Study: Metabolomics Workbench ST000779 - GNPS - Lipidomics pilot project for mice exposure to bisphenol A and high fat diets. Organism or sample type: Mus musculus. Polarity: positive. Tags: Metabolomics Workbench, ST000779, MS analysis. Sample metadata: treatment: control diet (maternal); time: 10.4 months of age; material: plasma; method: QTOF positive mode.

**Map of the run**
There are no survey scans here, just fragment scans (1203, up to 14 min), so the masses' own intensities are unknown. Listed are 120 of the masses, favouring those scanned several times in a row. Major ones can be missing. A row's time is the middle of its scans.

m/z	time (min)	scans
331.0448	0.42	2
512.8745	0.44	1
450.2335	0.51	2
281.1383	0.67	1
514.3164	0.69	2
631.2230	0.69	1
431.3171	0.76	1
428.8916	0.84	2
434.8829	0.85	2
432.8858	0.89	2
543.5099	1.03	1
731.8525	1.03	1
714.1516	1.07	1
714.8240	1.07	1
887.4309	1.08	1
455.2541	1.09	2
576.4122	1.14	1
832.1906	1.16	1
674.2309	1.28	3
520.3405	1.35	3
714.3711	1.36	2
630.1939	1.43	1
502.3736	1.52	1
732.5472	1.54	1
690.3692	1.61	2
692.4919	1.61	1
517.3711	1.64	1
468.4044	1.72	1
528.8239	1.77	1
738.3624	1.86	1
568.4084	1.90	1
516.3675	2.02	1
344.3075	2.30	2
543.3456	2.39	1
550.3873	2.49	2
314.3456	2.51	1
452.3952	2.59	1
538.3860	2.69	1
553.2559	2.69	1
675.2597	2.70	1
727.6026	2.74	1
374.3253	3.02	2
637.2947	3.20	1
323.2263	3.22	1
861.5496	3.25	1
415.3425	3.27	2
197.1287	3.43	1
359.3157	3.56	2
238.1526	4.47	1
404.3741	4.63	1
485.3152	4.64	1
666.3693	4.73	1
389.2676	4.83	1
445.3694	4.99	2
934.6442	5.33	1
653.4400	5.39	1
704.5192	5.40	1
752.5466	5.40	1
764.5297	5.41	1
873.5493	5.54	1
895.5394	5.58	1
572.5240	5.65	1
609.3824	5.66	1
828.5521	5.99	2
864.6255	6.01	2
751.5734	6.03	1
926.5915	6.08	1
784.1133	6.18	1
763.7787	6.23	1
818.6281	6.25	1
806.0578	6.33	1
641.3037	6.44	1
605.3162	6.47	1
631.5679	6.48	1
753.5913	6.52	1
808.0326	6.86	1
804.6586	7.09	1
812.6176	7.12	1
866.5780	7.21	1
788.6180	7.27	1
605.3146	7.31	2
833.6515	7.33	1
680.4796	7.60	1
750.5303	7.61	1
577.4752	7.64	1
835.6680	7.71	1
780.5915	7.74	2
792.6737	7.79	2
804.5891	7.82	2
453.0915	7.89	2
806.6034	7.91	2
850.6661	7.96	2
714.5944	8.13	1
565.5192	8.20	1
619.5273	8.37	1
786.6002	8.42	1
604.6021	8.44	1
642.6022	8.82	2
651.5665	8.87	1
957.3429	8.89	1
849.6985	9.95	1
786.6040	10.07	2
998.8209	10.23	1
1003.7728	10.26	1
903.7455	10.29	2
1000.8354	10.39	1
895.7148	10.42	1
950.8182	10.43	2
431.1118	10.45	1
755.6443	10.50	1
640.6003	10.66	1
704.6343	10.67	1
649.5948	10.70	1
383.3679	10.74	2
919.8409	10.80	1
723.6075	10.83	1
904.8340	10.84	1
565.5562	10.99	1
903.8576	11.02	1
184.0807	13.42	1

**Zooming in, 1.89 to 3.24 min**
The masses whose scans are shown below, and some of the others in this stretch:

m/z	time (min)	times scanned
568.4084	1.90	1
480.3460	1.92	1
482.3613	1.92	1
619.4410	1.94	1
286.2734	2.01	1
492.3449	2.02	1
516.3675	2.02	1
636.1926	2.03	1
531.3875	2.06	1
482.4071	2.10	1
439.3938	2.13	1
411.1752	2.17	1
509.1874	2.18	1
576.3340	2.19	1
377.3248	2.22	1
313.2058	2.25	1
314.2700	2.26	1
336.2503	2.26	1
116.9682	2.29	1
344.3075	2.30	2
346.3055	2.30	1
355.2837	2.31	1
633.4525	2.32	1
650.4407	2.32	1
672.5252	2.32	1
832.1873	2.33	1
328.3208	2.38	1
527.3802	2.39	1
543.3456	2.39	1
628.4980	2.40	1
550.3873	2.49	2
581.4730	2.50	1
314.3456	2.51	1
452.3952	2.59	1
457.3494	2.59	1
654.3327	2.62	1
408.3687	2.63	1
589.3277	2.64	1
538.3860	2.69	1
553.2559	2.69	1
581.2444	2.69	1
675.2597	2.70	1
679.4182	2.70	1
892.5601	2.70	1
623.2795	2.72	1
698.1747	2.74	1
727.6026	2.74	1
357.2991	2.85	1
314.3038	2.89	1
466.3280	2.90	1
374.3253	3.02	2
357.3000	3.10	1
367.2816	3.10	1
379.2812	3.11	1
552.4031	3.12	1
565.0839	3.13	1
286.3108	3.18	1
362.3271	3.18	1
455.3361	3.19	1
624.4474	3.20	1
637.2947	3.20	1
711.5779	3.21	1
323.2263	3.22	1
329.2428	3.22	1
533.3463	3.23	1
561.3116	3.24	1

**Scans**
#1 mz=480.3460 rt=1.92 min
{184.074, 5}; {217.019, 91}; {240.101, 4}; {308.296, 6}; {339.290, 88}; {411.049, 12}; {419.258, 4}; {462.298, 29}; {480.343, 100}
Ion formula probably C24H51NO6P+.

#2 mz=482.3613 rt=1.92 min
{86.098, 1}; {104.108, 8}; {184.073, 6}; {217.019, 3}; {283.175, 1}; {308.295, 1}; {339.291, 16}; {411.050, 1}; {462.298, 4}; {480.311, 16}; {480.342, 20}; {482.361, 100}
Ion formula probably C24H53NO6P+. The call may need more than this one scan.

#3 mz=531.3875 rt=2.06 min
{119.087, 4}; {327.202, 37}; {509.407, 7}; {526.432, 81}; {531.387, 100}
Ion formula C27H56NaO8+; adduct and structure open. This ion alone may not settle the call.

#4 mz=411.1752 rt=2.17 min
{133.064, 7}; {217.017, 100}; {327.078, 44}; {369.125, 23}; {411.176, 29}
Ion C24H28O4P+, likely [M+H]+ of C24H27O4P; structure open. Some main peaks are unassigned, so the spectrum may be mixed.

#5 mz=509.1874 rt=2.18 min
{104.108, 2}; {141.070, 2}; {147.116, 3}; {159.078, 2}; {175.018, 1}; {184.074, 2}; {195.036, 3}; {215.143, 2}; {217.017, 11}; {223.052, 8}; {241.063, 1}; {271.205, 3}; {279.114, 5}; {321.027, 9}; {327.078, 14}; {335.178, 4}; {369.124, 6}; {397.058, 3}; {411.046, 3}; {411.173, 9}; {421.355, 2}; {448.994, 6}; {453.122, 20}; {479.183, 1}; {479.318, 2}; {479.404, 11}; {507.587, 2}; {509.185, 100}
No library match. Formula: undetermined. Small ions: 147.116 C11H15+, 141.070 C11H9+, 104.108 C5H14NO+.

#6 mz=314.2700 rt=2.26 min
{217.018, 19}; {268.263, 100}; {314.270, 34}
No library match. Tentative formulas, best first: C18H36NO3+, score 0.91. The first would be C18H35NO3 as [M+H]+.

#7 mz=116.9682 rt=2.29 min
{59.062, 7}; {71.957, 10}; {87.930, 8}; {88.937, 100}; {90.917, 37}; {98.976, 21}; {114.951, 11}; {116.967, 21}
Likely inorganic or metal-containing ion.

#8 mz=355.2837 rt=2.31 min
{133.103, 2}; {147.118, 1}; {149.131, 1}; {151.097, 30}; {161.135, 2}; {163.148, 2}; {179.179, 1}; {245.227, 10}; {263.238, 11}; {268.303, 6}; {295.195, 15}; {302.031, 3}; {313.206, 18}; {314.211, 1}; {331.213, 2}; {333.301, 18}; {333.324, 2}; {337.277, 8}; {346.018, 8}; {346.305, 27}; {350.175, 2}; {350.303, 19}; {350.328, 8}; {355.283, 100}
Tentatively the lipid MG 18:2 (C21H38O4, [M+H]+).

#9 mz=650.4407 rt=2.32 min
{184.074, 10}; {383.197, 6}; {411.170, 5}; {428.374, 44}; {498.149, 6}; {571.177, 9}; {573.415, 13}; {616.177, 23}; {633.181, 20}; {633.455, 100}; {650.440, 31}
Ion formula probably C33H65NO9P+. Some main peaks are unassigned, so the spectrum may be mixed.

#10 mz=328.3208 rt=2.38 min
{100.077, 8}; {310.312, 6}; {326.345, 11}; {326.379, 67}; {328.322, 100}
Ion formula probably C20H42NO2+.

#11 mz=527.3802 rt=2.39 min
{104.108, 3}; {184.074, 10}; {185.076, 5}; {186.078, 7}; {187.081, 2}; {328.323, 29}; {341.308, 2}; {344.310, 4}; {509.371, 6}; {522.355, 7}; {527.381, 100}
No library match. Formula: undetermined. Mass differences fit H2O to 509.371. Small ions: 104.108 C5H14NO+.

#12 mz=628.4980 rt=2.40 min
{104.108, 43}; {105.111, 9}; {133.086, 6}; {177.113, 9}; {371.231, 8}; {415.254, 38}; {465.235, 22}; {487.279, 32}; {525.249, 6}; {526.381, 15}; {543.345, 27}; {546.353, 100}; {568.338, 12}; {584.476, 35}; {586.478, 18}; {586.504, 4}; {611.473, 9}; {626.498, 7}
Ion formula probably C32H70NO10+. This scan alone may not settle the call.

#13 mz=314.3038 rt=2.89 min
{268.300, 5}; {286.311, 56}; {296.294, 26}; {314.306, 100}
Ion C19H40NO2+, likely [M+H]+ of C19H39NO2; structure open.
Fragment ions: 268.300 C18H38N+ loss of CH2O2; 286.311 C18H40NO+ loss of CO; 296.294 C19H38NO+ loss of H2O; 314.306 C19H40NO2+ precursor

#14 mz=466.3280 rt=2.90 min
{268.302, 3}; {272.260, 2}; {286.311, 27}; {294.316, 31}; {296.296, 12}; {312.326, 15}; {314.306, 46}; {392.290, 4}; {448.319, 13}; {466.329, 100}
Ion C23H49NO6P+, likely [M+H]+ of C23H48NO6P; structure open. Likely class: Glycerophospholipids. This scan alone may not settle the call.
Fragment ions: 268.302 C18H38N+; 272.260 C16H34NO2+; 286.311 C18H40NO+; 294.316 C20H40N+; 296.296 C19H38NO+; 312.326 C20H42NO+; 314.306 C19H40NO2+; 448.319 C23H47NO5P+ loss of H2O; 466.329 C23H49NO6P+ precursor

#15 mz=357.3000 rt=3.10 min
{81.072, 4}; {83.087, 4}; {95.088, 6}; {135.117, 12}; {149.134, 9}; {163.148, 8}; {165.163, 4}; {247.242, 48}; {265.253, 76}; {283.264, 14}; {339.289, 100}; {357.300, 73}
Ion formula C21H41O4+; adduct and structure open. Likely class: Glycerolipids.
Fragment ions: 135.117 C10H15+; 149.134 C11H17+; 163.148 C12H19+; 247.242 C18H31+; 265.253 C18H33O+ loss of C3H8O3; 283.264 C18H35O2+ loss of C3H6O2; 339.289 C21H39O3+ loss of H2O; 357.300 C21H41O4+ precursor

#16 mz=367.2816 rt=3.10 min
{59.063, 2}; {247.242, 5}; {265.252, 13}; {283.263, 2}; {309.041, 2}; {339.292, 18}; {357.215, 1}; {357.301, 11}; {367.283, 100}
Ion formula C20H40NaO4+; adduct and structure open. This ion alone may not settle the call.

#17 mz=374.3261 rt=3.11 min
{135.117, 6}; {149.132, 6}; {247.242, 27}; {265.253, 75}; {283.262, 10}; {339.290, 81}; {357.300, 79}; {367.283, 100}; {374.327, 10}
Ion formula C21H44NO4+; adduct and structure open. Likely class: Glycerolipids.
Fragment ions: 135.117 C10H15+; 149.132 C11H17+; 247.242 C18H31+; 265.253 C18H33O+; 339.290 C21H39O3+ loss of H2O + NH3; 357.300 C21H41O4+ loss of NH3; 374.327 C21H44NO4+ precursor

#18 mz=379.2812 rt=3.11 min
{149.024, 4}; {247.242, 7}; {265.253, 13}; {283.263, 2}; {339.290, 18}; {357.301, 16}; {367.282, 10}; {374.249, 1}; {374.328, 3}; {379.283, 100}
Ion formula probably C21H40NaO4+.
Fragment ions: 247.242 C18H31+; 265.253 C18H33O+; 283.263 C18H35O2+ loss of C3H5NaO2; 379.283 C21H40NaO4+ precursor

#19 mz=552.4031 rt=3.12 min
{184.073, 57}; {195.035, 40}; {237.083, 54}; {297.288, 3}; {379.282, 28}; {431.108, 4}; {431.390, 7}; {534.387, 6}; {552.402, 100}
Ion C28H59NO7P+, likely [M+H]+ of C28H58NO7P; structure open.

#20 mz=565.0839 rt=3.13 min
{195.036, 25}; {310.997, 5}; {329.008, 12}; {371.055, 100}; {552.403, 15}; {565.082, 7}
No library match. Tentative formulas, best first: C16H27N2O16P2+, score 0.38.

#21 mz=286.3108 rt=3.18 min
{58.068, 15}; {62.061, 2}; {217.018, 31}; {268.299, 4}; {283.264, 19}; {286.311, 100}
Ion formula probably C18H40NO+.

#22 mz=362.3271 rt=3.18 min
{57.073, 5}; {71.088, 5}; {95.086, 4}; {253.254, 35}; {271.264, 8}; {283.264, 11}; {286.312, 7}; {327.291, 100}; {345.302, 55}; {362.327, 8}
Probably MG 17:0, C20H40O4, as [M+NH4]+.
Fragment ions: 95.086 C7H11+; 253.254 C17H33O+; 271.264 C17H35O2+ loss of C3H9NO2; 283.264 C18H35O2+; 286.312 C18H40NO+ loss of C2H4O3; 327.291 C20H39O3+ loss of H2O + NH3; 345.302 C20H41O4+ loss of NH3; 362.327 C20H44NO4+ precursor

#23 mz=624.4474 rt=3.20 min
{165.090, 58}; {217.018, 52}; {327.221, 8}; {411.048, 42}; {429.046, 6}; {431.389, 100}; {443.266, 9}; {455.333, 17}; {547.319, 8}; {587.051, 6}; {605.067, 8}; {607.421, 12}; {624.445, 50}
Ion C35H62NO8+, likely [M+NH4]+ of C35H58O8; structure open.

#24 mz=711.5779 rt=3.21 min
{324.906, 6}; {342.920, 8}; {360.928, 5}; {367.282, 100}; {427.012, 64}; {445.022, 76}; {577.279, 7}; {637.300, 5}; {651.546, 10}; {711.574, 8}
Comes out with scan 22, and the two masses fit one molecule, C20H40O4, as [M+NH4]+ there and [2M+Na]+ here. That would make the ion C40H80NaO8+.

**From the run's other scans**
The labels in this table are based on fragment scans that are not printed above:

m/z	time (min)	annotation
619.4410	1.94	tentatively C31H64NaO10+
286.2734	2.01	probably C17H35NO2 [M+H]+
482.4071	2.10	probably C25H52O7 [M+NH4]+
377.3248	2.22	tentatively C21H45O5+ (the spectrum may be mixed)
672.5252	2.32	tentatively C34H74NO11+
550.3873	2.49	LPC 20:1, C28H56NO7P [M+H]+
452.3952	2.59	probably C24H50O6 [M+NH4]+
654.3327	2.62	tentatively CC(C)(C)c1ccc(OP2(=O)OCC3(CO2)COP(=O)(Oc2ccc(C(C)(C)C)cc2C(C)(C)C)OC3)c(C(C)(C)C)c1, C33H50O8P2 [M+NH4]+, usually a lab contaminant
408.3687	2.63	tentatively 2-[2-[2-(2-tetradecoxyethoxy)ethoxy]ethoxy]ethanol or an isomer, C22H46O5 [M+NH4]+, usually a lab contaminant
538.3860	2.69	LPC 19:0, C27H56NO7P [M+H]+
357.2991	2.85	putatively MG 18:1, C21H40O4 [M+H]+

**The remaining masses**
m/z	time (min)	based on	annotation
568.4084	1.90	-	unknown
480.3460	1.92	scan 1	tentatively C24H51NO6P+
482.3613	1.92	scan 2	tentatively C24H53NO6P+
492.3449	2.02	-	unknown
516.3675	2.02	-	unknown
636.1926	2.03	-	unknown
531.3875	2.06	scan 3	probably C27H56NaO8+
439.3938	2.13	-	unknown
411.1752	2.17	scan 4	probably C24H27O4P [M+H]+ (the spectrum may be mixed)
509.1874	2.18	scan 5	unknown
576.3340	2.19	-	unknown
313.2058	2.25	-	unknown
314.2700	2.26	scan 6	unknown
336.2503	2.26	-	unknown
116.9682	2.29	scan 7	probably an inorganic or metal-containing ion
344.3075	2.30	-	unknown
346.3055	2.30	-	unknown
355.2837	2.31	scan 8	tentatively MG 18:2, C21H38O4 [M+H]+
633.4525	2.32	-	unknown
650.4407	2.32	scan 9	tentatively C33H65NO9P+ (the spectrum may be mixed)
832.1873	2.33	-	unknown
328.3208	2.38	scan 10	tentatively C20H42NO2+
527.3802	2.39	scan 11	unknown
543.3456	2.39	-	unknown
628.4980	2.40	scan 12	tentatively C32H70NO10+
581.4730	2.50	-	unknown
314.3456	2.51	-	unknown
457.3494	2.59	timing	probably [M+Na]+ of the molecule that gives 452.3952 (C24H50O6)
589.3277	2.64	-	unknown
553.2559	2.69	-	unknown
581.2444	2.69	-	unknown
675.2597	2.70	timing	probably [M+K]+ of the molecule that gives 654.3327 (C33H50O8P2), usually a lab contaminant
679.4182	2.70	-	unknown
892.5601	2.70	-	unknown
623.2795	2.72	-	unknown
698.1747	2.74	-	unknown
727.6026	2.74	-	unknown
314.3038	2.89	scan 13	probably C19H39NO2 [M+H]+
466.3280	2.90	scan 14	probably C23H48NO6P [M+H]+
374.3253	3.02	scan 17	C21H44NO4+
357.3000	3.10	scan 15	C21H41O4+
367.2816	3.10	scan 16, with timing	probably [M+Na]+ of the molecule that gives 362.3271 (likely MG 17:0)
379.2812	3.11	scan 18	tentatively C21H40NaO4+
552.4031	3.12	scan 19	probably C28H58NO7P [M+H]+
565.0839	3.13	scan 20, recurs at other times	unknown (perhaps background, or a peak's tail)
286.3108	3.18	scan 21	tentatively C18H40NO+
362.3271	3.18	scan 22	likely MG 17:0, C20H40O4 [M+NH4]+
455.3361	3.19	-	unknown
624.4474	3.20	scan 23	probably C35H58O8 [M+NH4]+
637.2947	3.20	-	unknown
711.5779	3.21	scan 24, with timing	probably [2M+Na]+ of the molecule that gives 362.3271 (likely MG 17:0)
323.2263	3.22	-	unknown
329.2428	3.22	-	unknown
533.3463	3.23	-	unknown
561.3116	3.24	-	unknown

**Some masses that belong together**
- At 2.59 min, 2 masses probably come from one molecule, C24H50O6: 452.3952 [M+NH4]+ and 457.3494 [M+Na]+.
- At 2.62 min, 2 masses probably come from one molecule, tentatively CC(C)(C)c1ccc(OP2(=O)OCC3(CO2)COP(=O)(Oc2ccc(C(C)(C)C)cc2C(C)(C)C)OC3)c(C(C)(C)C)c1 (C33H50O8P2), usually a lab contaminant: 654.3327 [M+NH4]+ and 675.2597 [M+K]+.
- At 3.18 min, 3 masses probably come from one molecule, likely MG 17:0 (C20H40O4): 362.3271 [M+NH4]+, 367.2816 [M+Na]+ and 711.5779 [2M+Na]+.